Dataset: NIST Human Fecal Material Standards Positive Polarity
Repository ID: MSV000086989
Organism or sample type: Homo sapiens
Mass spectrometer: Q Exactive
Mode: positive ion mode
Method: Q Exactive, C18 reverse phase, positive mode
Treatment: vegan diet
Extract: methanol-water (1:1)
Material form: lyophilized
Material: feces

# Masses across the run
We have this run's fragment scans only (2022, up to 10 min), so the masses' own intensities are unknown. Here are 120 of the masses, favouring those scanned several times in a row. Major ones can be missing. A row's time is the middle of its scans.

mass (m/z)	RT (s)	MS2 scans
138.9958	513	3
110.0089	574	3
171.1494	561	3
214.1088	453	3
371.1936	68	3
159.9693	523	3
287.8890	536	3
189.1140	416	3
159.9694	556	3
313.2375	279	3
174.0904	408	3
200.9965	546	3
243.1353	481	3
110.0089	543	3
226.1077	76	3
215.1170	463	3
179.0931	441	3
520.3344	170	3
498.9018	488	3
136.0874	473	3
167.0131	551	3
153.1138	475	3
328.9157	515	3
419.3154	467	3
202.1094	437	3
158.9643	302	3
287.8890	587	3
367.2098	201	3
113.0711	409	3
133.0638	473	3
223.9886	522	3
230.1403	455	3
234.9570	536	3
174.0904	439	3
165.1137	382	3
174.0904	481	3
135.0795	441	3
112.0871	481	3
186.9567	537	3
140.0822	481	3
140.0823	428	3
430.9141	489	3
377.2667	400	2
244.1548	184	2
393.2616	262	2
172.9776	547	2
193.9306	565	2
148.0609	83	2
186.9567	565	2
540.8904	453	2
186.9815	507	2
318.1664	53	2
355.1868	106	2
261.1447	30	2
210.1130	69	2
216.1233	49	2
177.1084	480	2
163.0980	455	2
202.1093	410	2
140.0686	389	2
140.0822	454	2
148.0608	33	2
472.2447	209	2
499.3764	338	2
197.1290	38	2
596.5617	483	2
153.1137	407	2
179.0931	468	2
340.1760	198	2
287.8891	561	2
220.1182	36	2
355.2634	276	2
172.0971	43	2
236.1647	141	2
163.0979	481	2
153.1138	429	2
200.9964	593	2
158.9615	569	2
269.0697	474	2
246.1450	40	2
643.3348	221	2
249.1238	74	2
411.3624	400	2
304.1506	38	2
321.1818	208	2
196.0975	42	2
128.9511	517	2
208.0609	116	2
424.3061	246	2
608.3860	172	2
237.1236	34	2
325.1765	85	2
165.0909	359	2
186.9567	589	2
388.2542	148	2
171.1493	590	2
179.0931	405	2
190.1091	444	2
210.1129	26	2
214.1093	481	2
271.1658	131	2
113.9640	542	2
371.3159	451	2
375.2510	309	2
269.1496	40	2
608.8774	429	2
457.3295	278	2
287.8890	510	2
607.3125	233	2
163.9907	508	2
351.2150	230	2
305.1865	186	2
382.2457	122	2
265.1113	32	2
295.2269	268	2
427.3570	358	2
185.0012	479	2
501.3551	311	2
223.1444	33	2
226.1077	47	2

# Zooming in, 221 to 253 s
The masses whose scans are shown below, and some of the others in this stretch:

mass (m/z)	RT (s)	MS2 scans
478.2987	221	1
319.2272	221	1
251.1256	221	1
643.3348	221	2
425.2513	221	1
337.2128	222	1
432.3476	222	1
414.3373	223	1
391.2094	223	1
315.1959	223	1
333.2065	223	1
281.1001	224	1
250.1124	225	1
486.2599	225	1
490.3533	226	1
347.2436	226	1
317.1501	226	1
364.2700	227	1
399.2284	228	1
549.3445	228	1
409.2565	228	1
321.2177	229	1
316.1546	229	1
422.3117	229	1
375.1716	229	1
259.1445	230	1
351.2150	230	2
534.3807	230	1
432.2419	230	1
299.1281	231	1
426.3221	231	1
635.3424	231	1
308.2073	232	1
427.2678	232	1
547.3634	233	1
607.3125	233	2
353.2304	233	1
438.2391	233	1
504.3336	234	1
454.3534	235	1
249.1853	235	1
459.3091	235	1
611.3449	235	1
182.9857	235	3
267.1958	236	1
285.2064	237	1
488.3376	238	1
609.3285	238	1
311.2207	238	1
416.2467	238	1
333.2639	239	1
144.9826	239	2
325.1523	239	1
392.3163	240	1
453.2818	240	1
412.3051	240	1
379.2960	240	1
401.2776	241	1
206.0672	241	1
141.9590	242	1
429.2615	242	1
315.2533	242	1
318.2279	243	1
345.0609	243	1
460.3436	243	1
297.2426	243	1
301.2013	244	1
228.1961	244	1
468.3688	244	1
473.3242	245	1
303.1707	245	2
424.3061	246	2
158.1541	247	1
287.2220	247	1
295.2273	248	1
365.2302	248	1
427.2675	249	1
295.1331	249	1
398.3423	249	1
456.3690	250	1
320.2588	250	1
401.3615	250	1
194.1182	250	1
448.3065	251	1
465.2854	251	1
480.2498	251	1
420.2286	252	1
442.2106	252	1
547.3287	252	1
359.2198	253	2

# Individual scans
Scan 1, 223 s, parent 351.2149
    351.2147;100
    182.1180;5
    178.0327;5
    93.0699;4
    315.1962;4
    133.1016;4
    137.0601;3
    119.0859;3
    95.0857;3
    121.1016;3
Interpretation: Likely formula C18H32O5 ([M+Na]+, ion C18H32NaO5+). Class: Fatty Acyls. Another ion of the same compound would help confirm this.
Peak assignments: 93.0699: C7H9+ | 95.0857: C7H11+ | 119.0859: C9H11+ | 121.1016: C9H13+ | 133.1016: C10H13+ | 137.0601: C8H9O2+ | 351.2147: C18H32NaO5+ (precursor)

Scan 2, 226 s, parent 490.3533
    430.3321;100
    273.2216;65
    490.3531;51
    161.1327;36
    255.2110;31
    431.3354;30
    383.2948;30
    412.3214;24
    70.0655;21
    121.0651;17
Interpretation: The ion is C29H48NO5+. Class: Steroids and steroid derivatives.
Peak assignments: 70.0655: C4H8N+ | 121.0651: C8H9O+ | 161.1327: C12H17+ | 255.2110: C19H27+ | 273.2216: C19H29O+ | 383.2948: C26H39O2+ | 412.3214: C27H42NO2+ loss of C2H6O3 | 430.3321: C27H44NO3+ loss of C2H4O2 | 490.3531: C29H48NO5+ (precursor)

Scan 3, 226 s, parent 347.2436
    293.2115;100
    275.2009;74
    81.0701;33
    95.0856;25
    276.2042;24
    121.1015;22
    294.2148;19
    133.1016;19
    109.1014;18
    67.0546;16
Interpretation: Likely formula C18H34O6 ([M+H]+, ion C18H35O6+). Class: Fatty Acyls.
Peak assignments: 67.0546: C5H7+ | 81.0701: C6H9+ | 95.0856: C7H11+ | 109.1014: C8H13+ | 121.1015: C9H13+ | 133.1016: C10H13+ | 275.2009: C18H27O2+ | 293.2115: C18H29O3+ loss of 3 H2O

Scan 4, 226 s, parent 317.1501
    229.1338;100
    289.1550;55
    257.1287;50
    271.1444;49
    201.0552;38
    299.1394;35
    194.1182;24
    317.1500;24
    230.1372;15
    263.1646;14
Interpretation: Likely formula C17H20N2O4 ([M+H]+, ion C17H21N2O4+). Class: Tetrapyrroles and derivatives.
Peak assignments: 194.1182: C11H16NO2+ | 201.0552: C12H9O3+ | 229.1338: C14H17N2O+ loss of C3H4O3 | 257.1287: C15H17N2O2+ loss of C2H4O2 | 271.1444: C16H19N2O2+ loss of CH2O2 | 289.1550: C16H21N2O3+ loss of CO | 299.1394: C17H19N2O3+ loss of H2O | 317.1500: C17H21N2O4+ (precursor)
Possible structures for C17H20N2O4 [M+H]+ (probability): CCC1=C(C)C(=O)NC1=Cc1[nH]c(C=O)c(CCC(=O)O)c1C (in silico) (11%) | CCC1=C(C)C(=Cc2[nH]c(C=O)c(CCC(=O)O)c2C)NC1=O (in silico) (5%) | something else (84%)

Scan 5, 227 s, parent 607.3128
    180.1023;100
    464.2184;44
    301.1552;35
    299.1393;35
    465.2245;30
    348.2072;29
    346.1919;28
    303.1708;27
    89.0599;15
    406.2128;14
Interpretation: Likely formula C33H42N4O7 ([M+H]+, ion C33H43N4O7+). Class: Tetrapyrroles and derivatives.
Peak assignments: 180.1023: C10H14NO2+ | 299.1393: C17H19N2O3+ | 301.1552: C17H21N2O3+ | 303.1708: C17H23N2O3+ | 346.1919: C22H24N3O+ | 348.2072: C22H26N3O+ | 406.2128: C24H28N3O3+ | 464.2184: C26H30N3O5+

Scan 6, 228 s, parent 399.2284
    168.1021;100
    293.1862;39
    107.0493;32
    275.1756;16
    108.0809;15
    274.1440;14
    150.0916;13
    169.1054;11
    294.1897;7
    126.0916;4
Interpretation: Likely formula C23H30N2O4 ([M+H]+, ion C23H31N2O4+).
Peak assignments: 107.0493: C7H7O+ | 108.0809: C7H10N+ | 150.0916: C9H12NO+ | 168.1021: C9H14NO2+ | 274.1440: C16H20NO3+ | 275.1756: C16H23N2O2+ | 293.1862: C16H25N2O3+

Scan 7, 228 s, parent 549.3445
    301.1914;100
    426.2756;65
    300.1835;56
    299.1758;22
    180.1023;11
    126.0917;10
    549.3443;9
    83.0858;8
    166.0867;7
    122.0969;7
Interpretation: Likely formula C32H44N4O4 ([M+H]+, ion C32H45N4O4+). Class: Tetrapyrroles and derivatives.
Peak assignments: 83.0858: C6H11+ | 122.0969: C8H12N+ | 126.0917: C7H12NO+ | 166.0867: C9H12NO2+ | 180.1023: C10H14NO2+ | 299.1758: C18H23N2O2+ | 300.1835: C18H24N2O2+• | 301.1914: C18H25N2O2+ | 426.2756: C25H36N3O3+ | 549.3443: C32H45N4O4+ (precursor)

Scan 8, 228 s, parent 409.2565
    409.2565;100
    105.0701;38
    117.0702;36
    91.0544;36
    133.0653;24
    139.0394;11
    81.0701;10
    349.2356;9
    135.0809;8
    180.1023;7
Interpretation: Neutral losses: C2H4O2 to 349.2356. By mass alone: 139.0394 C7H7O3+, 135.0809 C9H11O+, 117.0702 C9H9+, 105.0701 C8H9+, 91.0544 C7H7+, 81.0701 C6H9+. Formula: undetermined. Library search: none.

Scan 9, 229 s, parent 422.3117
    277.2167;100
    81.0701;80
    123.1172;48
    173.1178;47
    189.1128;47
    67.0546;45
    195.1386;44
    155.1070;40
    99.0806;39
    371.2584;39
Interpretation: Probably MG 18:1;O3, C21H40O7, as [M+NH4]+.
Peak assignments: 67.0546: C5H7+ | 81.0701: C6H9+ | 99.0806: C6H11O+ | 123.1172: C9H15+ | 155.1070: C9H15O2+ | 173.1178: C9H17O3+ | 189.1128: C9H17O4+ | 195.1386: C12H19O2+ | 277.2167: C18H29O2+

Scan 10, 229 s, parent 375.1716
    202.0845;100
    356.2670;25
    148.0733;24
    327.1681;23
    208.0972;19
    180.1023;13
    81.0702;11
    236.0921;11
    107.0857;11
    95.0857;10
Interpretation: Neutral losses: CH4S to 327.1681. By mass alone: 107.0857 C8H11+, 95.0857 C7H11+, 81.0702 C6H9+. Formula: undetermined. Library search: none.

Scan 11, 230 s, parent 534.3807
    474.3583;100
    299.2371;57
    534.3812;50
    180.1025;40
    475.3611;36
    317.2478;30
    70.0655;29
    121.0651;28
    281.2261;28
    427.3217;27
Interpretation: By mass alone: 121.0651 C8H9O+, 70.0655 C4H8N+. Ranked ion formulas (unconfirmed): C31H52NO6+ 0.32. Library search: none.

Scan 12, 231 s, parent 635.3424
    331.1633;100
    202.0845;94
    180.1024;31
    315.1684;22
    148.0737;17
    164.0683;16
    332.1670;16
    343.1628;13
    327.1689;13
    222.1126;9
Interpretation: Likely formula C33H48N4O7 ([M+Na]+, ion C33H48N4NaO7+). Class: Tetrapyrroles and derivatives.
Peak assignments: 148.0737: C7H11NNaO+ | 164.0683: C7H11NNaO2+ | 180.1024: C10H14NO2+ | 202.0845: C10H13NNaO2+ | 222.1126: C12H16NO3+ | 315.1684: C16H24N2NaO3+ | 327.1689: C17H24N2NaO3+ | 331.1633: C16H24N2NaO4+

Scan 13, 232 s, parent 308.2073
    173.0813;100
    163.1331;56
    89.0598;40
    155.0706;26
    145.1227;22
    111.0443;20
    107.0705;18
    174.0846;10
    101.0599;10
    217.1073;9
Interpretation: The ion is C14H30NO6+.
Peak assignments: 89.0598: C4H9O2+ | 101.0599: C5H9O2+ | 107.0705: C4H11O3+ | 111.0443: C6H7O2+ | 145.1227: C8H17O2+ | 155.0706: C8H11O3+ | 163.1331: C8H19O3+

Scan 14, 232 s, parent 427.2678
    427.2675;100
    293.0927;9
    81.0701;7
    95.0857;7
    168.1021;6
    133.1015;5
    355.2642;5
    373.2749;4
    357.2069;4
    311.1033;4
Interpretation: Appears at about the same time as scan 9, and the two masses fit one molecule, C21H40O7, as [M+NH4]+ there and [M+Na]+ here. From this scan alone: By mass alone: 133.1015 C10H13+, 95.0857 C7H11+, 81.0701 C6H9+. Formula: undetermined. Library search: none.

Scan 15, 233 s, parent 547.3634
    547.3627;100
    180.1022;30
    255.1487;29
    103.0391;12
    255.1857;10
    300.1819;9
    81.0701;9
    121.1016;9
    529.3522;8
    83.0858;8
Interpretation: Neutral losses: H2O to 529.3522. By mass alone: 121.1016 C9H13+, 103.0391 C4H7O3+, 83.0858 C6H11+, 81.0701 C6H9+. Formula: undetermined. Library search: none.

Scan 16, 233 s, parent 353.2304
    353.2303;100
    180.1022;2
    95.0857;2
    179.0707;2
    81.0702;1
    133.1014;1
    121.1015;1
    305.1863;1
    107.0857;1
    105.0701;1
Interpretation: Likely formula C18H34O5 ([M+Na]+, ion C18H34NaO5+). This scan alone may not settle the call.
Peak assignments: 81.0702: C6H9+ | 95.0857: C7H11+ | 105.0701: C8H9+ | 107.0857: C8H11+ | 121.1015: C9H13+ | 133.1014: C10H13+ | 353.2303: C18H34NaO5+ (precursor)

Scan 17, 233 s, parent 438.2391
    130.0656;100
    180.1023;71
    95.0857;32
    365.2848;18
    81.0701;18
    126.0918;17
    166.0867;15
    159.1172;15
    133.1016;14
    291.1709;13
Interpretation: Likely formula C25H31N3O4 ([M+H]+, ion C25H32N3O4+). This scan alone may not settle the call.
Peak assignments: 81.0701: C6H9+ | 95.0857: C7H11+ | 126.0918: C7H12NO+ | 130.0656: C9H8N+ | 133.1016: C10H13+ | 159.1172: C12H15+ | 166.0867: C9H12NO2+ | 180.1023: C10H14NO2+ | 291.1709: C16H23N2O3+

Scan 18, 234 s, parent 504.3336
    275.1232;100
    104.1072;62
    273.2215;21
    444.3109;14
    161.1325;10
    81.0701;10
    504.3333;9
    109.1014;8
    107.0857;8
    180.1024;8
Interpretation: Tentative composition C29H46NO6+. This scan alone may not settle the call. Some main peaks are unassigned, so the spectrum may be mixed.

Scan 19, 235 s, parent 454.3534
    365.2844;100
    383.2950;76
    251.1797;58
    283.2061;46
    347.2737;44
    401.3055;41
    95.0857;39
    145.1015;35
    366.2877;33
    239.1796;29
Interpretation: Likely formula C26H44O5 ([M+NH4]+, ion C26H48NO5+). Class: Steroids and steroid derivatives.
Peak assignments: 95.0857: C7H11+ | 145.1015: C11H13+ | 239.1796: C18H23+ | 365.2844: C26H37O+ | 383.2950: C26H39O2+ | 401.3055: C26H41O3+ loss of 2 H2O + NH3

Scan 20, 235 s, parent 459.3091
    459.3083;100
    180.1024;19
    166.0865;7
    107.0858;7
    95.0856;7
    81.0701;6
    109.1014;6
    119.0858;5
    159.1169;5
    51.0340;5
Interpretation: Appears at about the same time as scan 19, and the two masses fit one molecule, C26H44O5, as [M+NH4]+ there and [M+Na]+ here. From this scan alone: By mass alone: 159.1169 C12H15+, 119.0858 C9H11+, 109.1014 C8H13+, 107.0858 C8H11+, 95.0856 C7H11+, 81.0701 C6H9+. Formula: undetermined. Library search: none.

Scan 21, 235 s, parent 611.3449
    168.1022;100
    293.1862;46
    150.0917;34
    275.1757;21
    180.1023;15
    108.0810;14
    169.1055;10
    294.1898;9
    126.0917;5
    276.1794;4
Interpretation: Tentative composition C33H47N4O7+. Class: Tetrapyrroles and derivatives.
Peak assignments: 108.0810: C7H10N+ | 126.0917: C7H12NO+ | 150.0917: C9H12NO+ | 168.1022: C9H14NO2+ | 180.1023: C10H14NO2+ | 275.1757: C16H23N2O2+ | 293.1862: C16H25N2O3+

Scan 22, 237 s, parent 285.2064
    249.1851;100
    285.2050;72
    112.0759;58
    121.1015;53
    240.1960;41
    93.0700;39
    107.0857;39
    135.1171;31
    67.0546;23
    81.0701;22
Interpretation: Neutral losses: 2 H2O to 249.1851. By mass alone: 135.1171 C10H15+, 121.1015 C9H13+, 107.0857 C8H11+, 93.0700 C7H9+, 81.0701 C6H9+, 67.0546 C5H7+. Formula: undetermined. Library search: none.

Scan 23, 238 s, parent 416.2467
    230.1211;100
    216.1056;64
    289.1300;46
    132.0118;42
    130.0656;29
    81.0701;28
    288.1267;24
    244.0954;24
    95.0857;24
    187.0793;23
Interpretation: Tentative composition C21H38NO5S+.
Peak assignments: 81.0701: C6H9+ | 95.0857: C7H11+ | 130.0656: C9H8N+ | 132.0118: C4H6NO2S+ | 187.0793: C9H15O2S+ | 216.1056: C10H18NO2S+ | 230.1211: C11H20NO2S+ | 288.1267: C13H22NO4S+

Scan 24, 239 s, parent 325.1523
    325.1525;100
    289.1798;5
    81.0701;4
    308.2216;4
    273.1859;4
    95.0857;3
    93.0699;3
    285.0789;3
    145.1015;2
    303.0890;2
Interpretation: Likely formula C17H22N2O3 ([M+Na]+, ion C17H22N2NaO3+). Another ion of the same compound would help confirm this.
Peak assignments: 81.0701: C6H9+ | 93.0699: C7H9+ | 95.0857: C7H11+ | 145.1015: C11H13+ | 325.1525: C17H22N2NaO3+ (precursor)

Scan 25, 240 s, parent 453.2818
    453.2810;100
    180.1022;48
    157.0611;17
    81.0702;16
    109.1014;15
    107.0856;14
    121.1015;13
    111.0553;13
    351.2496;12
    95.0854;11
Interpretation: Likely formula C23H42O7 ([M+Na]+, ion C23H42NaO7+). This scan alone may not settle the call.
Peak assignments: 81.0702: C6H9+ | 95.0854: C7H11+ | 107.0856: C8H11+ | 109.1014: C8H13+ | 121.1015: C9H13+ | 453.2810: C23H42NaO7+ (precursor)

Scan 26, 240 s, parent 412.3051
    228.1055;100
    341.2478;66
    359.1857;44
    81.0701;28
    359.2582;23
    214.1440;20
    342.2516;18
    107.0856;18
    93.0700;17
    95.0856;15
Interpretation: The ion is C23H42NO5+. Class: Steroids and steroid derivatives. This scan alone may not settle the call.
Peak assignments: 81.0701: C6H9+ | 93.0700: C7H9+ | 95.0856: C7H11+ | 107.0856: C8H11+ | 214.1440: C11H20NO3+ | 341.2478: C23H33O2+ | 359.2582: C23H35O3+ loss of 2 H2O + NH3

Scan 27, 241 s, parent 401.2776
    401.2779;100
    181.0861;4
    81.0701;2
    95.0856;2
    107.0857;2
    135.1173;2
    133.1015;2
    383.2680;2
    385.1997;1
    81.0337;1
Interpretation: Tentative composition C22H38N2NaO3+. This scan alone may not settle the call.
Peak assignments: 81.0337: C5H5O+ | 81.0701: C6H9+ | 95.0856: C7H11+ | 107.0857: C8H11+ | 133.1015: C10H13+ | 135.1173: C10H15+ | 181.0861: C10H13O3+ | 383.2680: C22H36N2NaO2+ loss of H2O | 401.2779: C22H38N2NaO3+ (precursor)
Possible structures for C22H38N2O3 [M+Na]+ (probability): CC(C)NC(=O)C(C)C1CCC2(C)CCC(NC(=O)C3CC3)C(C)C2C1O (7%) | CC(=O)NC1CCC2(C)CCC(C(C)C(=O)N3CCCCC3)C(O)C2C1C (6%) | something else (87%)

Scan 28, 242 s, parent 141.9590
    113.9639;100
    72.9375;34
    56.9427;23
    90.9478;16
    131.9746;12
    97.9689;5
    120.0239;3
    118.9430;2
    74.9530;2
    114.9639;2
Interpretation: Reads as inorganic or metal-containing ion.

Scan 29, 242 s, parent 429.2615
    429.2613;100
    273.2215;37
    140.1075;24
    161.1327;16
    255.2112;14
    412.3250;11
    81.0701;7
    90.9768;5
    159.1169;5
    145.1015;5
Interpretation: Tentative composition C24H38NaO5+. This scan alone may not settle the call.
Peak assignments: 81.0701: C6H9+ | 145.1015: C11H13+ | 159.1169: C12H15+ | 161.1327: C12H17+ | 255.2112: C19H27+ | 273.2215: C19H29O+ | 429.2613: C24H38NaO5+ (precursor)

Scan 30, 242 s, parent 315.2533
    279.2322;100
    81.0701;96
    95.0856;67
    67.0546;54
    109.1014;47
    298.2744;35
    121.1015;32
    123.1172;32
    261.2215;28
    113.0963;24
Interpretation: Likely formula C18H34O4 ([M+H]+, ion C18H35O4+). Class: Fatty Acyls.
Peak assignments: 67.0546: C5H7+ | 81.0701: C6H9+ | 95.0856: C7H11+ | 109.1014: C8H13+ | 113.0963: C7H13O+ | 121.1015: C9H13+ | 123.1172: C9H15+ | 261.2215: C18H29O+ loss of 3 H2O | 279.2322: C18H31O2+ loss of 2 H2O

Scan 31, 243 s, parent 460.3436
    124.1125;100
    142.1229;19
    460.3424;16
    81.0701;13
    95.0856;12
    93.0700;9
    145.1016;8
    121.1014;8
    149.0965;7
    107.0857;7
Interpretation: Ranked ion formulas (unconfirmed): C28H46NO4+ 0.57. Under C28H46NO4+: fragments: 149.0965 C10H13O+, 145.1016 C11H13+, 142.1229 C8H16NO+, 124.1125 C8H14N+, 121.1014 C9H13+, 107.0857 C8H11+, 95.0856 C7H11+, 93.0700 C7H9+, 81.0701 C6H9+. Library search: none.

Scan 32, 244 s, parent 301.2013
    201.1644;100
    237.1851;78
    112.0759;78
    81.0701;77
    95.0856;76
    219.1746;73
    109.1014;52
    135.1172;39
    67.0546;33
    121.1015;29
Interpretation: Neutral losses: CH2O2 + H2O to 237.1851. By mass alone: 135.1172 C10H15+, 121.1015 C9H13+, 112.0759 C6H10NO+, 109.1014 C8H13+, 95.0856 C7H11+, 81.0701 C6H9+, 67.0546 C5H7+. Formula: undetermined. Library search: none.

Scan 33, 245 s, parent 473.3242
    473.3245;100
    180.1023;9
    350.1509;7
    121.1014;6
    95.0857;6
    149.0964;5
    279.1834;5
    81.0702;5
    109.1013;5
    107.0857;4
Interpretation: Likely formula C27H46O5 ([M+Na]+, ion C27H46NaO5+). This scan alone may not settle the call.
Peak assignments: 81.0702: C6H9+ | 95.0857: C7H11+ | 107.0857: C8H11+ | 109.1013: C8H13+ | 121.1014: C9H13+ | 149.0964: C10H13O+ | 473.3245: C27H46NaO5+ (precursor)

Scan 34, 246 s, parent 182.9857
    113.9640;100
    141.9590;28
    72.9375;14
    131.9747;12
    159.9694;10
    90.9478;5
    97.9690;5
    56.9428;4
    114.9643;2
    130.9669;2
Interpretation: Reads as inorganic or metal-containing ion.

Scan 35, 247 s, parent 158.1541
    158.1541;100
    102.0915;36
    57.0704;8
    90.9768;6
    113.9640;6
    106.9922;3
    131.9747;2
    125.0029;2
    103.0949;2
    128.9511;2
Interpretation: Likely formula C9H19NO ([M+H]+, ion C9H20NO+).
Peak assignments: 57.0704: C4H9+ | 102.0915: C5H12NO+ loss of C4H8 | 158.1541: C9H20NO+ (precursor)
Possible structures for C9H19NO [M+H]+ (probability): N-(2-methylpropyl)pentanamide, CCCCC(=O)NCC(C)C (11%) | 3-methyl-N-(2-methylpropyl)butanamide, CC(C)CNC(=O)CC(C)C (8%) | N,N-dibutylformamide, CCCCN(C=O)CCCC (4%) | something else (77%)

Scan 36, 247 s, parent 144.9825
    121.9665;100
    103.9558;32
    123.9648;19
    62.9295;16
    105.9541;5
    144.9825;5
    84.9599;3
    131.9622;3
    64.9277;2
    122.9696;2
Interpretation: Reads as inorganic or metal-containing ion.

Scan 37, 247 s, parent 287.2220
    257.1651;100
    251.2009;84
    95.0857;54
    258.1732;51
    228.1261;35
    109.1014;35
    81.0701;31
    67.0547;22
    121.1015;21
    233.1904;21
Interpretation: Likely formula C16H30O4 ([M+H]+, ion C16H31O4+).
Peak assignments: 67.0547: C5H7+ | 81.0701: C6H9+ | 95.0857: C7H11+ | 109.1014: C8H13+ | 121.1015: C9H13+ | 233.1904: C16H25O+ loss of 3 H2O | 251.2009: C16H27O2+ loss of 2 H2O

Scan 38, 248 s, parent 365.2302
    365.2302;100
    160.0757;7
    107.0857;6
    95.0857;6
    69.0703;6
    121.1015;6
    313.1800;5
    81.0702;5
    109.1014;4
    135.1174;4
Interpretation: The ion is C19H34NaO5+. Another ion of the same compound would help confirm this.
Peak assignments: 69.0703: C5H9+ | 81.0702: C6H9+ | 95.0857: C7H11+ | 107.0857: C8H11+ | 109.1014: C8H13+ | 121.1015: C9H13+ | 135.1174: C10H15+ | 365.2302: C19H34NaO5+ (precursor)

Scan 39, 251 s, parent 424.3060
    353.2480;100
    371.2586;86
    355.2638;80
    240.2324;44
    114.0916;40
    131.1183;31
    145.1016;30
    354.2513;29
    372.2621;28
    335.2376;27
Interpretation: Ranked ion formulas (unconfirmed): C24H42NO5+ 0.63. Under C24H42NO5+: fragment formulas: 371.2586 C24H35O3+, 353.2480 C24H33O2+, 335.2376 C24H31O+, 240.2324 C15H30NO+, 145.1016 C11H13+. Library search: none.

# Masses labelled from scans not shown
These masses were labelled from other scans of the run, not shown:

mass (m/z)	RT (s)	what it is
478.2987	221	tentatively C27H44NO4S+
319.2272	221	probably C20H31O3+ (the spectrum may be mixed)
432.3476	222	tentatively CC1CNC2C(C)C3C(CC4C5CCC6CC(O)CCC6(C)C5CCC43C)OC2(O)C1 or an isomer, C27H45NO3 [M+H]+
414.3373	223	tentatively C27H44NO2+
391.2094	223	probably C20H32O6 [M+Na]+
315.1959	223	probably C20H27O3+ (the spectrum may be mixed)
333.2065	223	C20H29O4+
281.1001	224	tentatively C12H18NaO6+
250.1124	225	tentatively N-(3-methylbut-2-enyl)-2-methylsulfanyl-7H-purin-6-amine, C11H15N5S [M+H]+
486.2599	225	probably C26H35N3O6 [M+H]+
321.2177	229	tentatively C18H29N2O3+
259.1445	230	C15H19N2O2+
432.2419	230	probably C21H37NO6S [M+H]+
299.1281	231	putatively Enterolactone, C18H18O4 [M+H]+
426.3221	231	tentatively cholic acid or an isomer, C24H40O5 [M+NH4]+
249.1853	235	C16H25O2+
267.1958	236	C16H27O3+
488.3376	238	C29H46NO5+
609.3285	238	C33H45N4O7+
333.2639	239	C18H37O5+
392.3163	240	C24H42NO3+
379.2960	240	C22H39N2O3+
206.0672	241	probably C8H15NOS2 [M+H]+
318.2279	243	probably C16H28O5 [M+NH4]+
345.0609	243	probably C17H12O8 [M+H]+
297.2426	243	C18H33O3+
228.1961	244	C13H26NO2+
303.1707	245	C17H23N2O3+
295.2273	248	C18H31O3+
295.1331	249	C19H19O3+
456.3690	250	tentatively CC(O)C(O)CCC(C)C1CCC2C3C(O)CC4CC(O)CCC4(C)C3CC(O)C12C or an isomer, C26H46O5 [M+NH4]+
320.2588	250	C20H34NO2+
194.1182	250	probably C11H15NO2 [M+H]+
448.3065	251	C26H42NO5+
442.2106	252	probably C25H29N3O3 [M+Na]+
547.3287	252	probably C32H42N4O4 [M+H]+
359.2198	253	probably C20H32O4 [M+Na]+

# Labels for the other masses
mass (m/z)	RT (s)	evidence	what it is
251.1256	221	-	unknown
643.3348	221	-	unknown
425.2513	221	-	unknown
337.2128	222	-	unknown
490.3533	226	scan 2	C29H48NO5+
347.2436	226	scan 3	probably C18H34O6 [M+H]+
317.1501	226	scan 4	probably C17H20N2O4 [M+H]+
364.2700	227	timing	probably [M+NH4]+ of the molecule that gives 347.2436 (C18H34O6)
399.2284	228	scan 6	probably C23H30N2O4 [M+H]+
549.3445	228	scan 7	probably C32H44N4O4 [M+H]+
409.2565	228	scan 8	unknown
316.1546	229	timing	probably [M+NH4]+ of the molecule that gives 299.1281 (putatively Enterolactone)
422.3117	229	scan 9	likely MG 18:1;O3, C21H40O7 [M+NH4]+
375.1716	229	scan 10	unknown
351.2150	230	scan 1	probably C18H32O5 [M+Na]+
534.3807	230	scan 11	unknown
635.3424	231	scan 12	probably C33H48N4O7 [M+Na]+
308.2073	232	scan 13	C14H30NO6+
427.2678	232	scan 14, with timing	probably [M+Na]+ of the molecule that gives 422.3117 (likely MG 18:1;O3)
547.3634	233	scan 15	unknown
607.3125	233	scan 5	probably C33H42N4O7 [M+H]+
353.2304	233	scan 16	probably C18H34O5 [M+Na]+
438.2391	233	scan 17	probably C25H31N3O4 [M+H]+
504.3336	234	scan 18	tentatively C29H46NO6+ (the spectrum may be mixed)
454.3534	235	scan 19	probably C26H44O5 [M+NH4]+
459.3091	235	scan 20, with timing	probably [M+Na]+ of the molecule that gives 454.3534 (C26H44O5)
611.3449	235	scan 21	tentatively C33H47N4O7+
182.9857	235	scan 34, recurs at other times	probably an inorganic or metal-containing ion (perhaps background, or a peak's tail)
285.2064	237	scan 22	unknown
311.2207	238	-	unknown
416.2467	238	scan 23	tentatively C21H38NO5S+
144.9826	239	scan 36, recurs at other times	probably an inorganic or metal-containing ion (perhaps background, or a peak's tail)
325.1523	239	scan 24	probably C17H22N2O3 [M+Na]+
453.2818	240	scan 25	probably C23H42O7 [M+Na]+
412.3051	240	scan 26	probably C23H42NO5+
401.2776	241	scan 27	tentatively C22H38N2NaO3+
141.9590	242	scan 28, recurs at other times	probably an inorganic or metal-containing ion (perhaps background, or a peak's tail)
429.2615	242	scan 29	tentatively C24H38NaO5+
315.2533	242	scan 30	probably C18H34O4 [M+H]+
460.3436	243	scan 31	unknown
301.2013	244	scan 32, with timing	probably [M+H]+ of the molecule that gives 318.2279 (C16H28O5)
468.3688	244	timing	probably [M+NH4]+ of the molecule that gives 473.3242 (C27H46O5)
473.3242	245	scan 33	probably C27H46O5 [M+Na]+
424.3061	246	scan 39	unknown
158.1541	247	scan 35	probably C9H19NO [M+H]+
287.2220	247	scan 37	probably C16H30O4 [M+H]+
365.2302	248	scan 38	probably C19H34NaO5+
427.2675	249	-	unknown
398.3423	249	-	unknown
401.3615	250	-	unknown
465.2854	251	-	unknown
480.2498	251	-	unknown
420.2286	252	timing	probably [M+H]+ of the molecule that gives 442.2106 (C25H29N3O3)

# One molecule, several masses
- At 226 s, 2 masses probably come from one molecule, C18H34O6: 347.2436 [M+H]+ and 364.2700 [M+NH4]+.
- At 229 s, 2 masses probably come from one molecule, likely MG 18:1;O3 (C21H40O7): 422.3117 [M+NH4]+ and 427.2678 [M+Na]+.
- At 231 s, 2 masses probably come from one molecule, putatively Enterolactone (C18H18O4): 299.1281 [M+H]+ and 316.1546 [M+NH4]+.
- At 235 s, 2 masses probably come from one molecule, C26H44O5: 454.3534 [M+NH4]+ and 459.3091 [M+Na]+.
- At 243 s, 2 masses probably come from one molecule, C16H28O5: 318.2279 [M+NH4]+ and 301.2013 [M+H]+.
- At 245 s, 2 masses probably come from one molecule, C27H46O5: 473.3242 [M+Na]+ and 468.3688 [M+NH4]+.
- At 252 s, 2 masses probably come from one molecule, C25H29N3O3: 442.2106 [M+Na]+ and 420.2286 [M+H]+.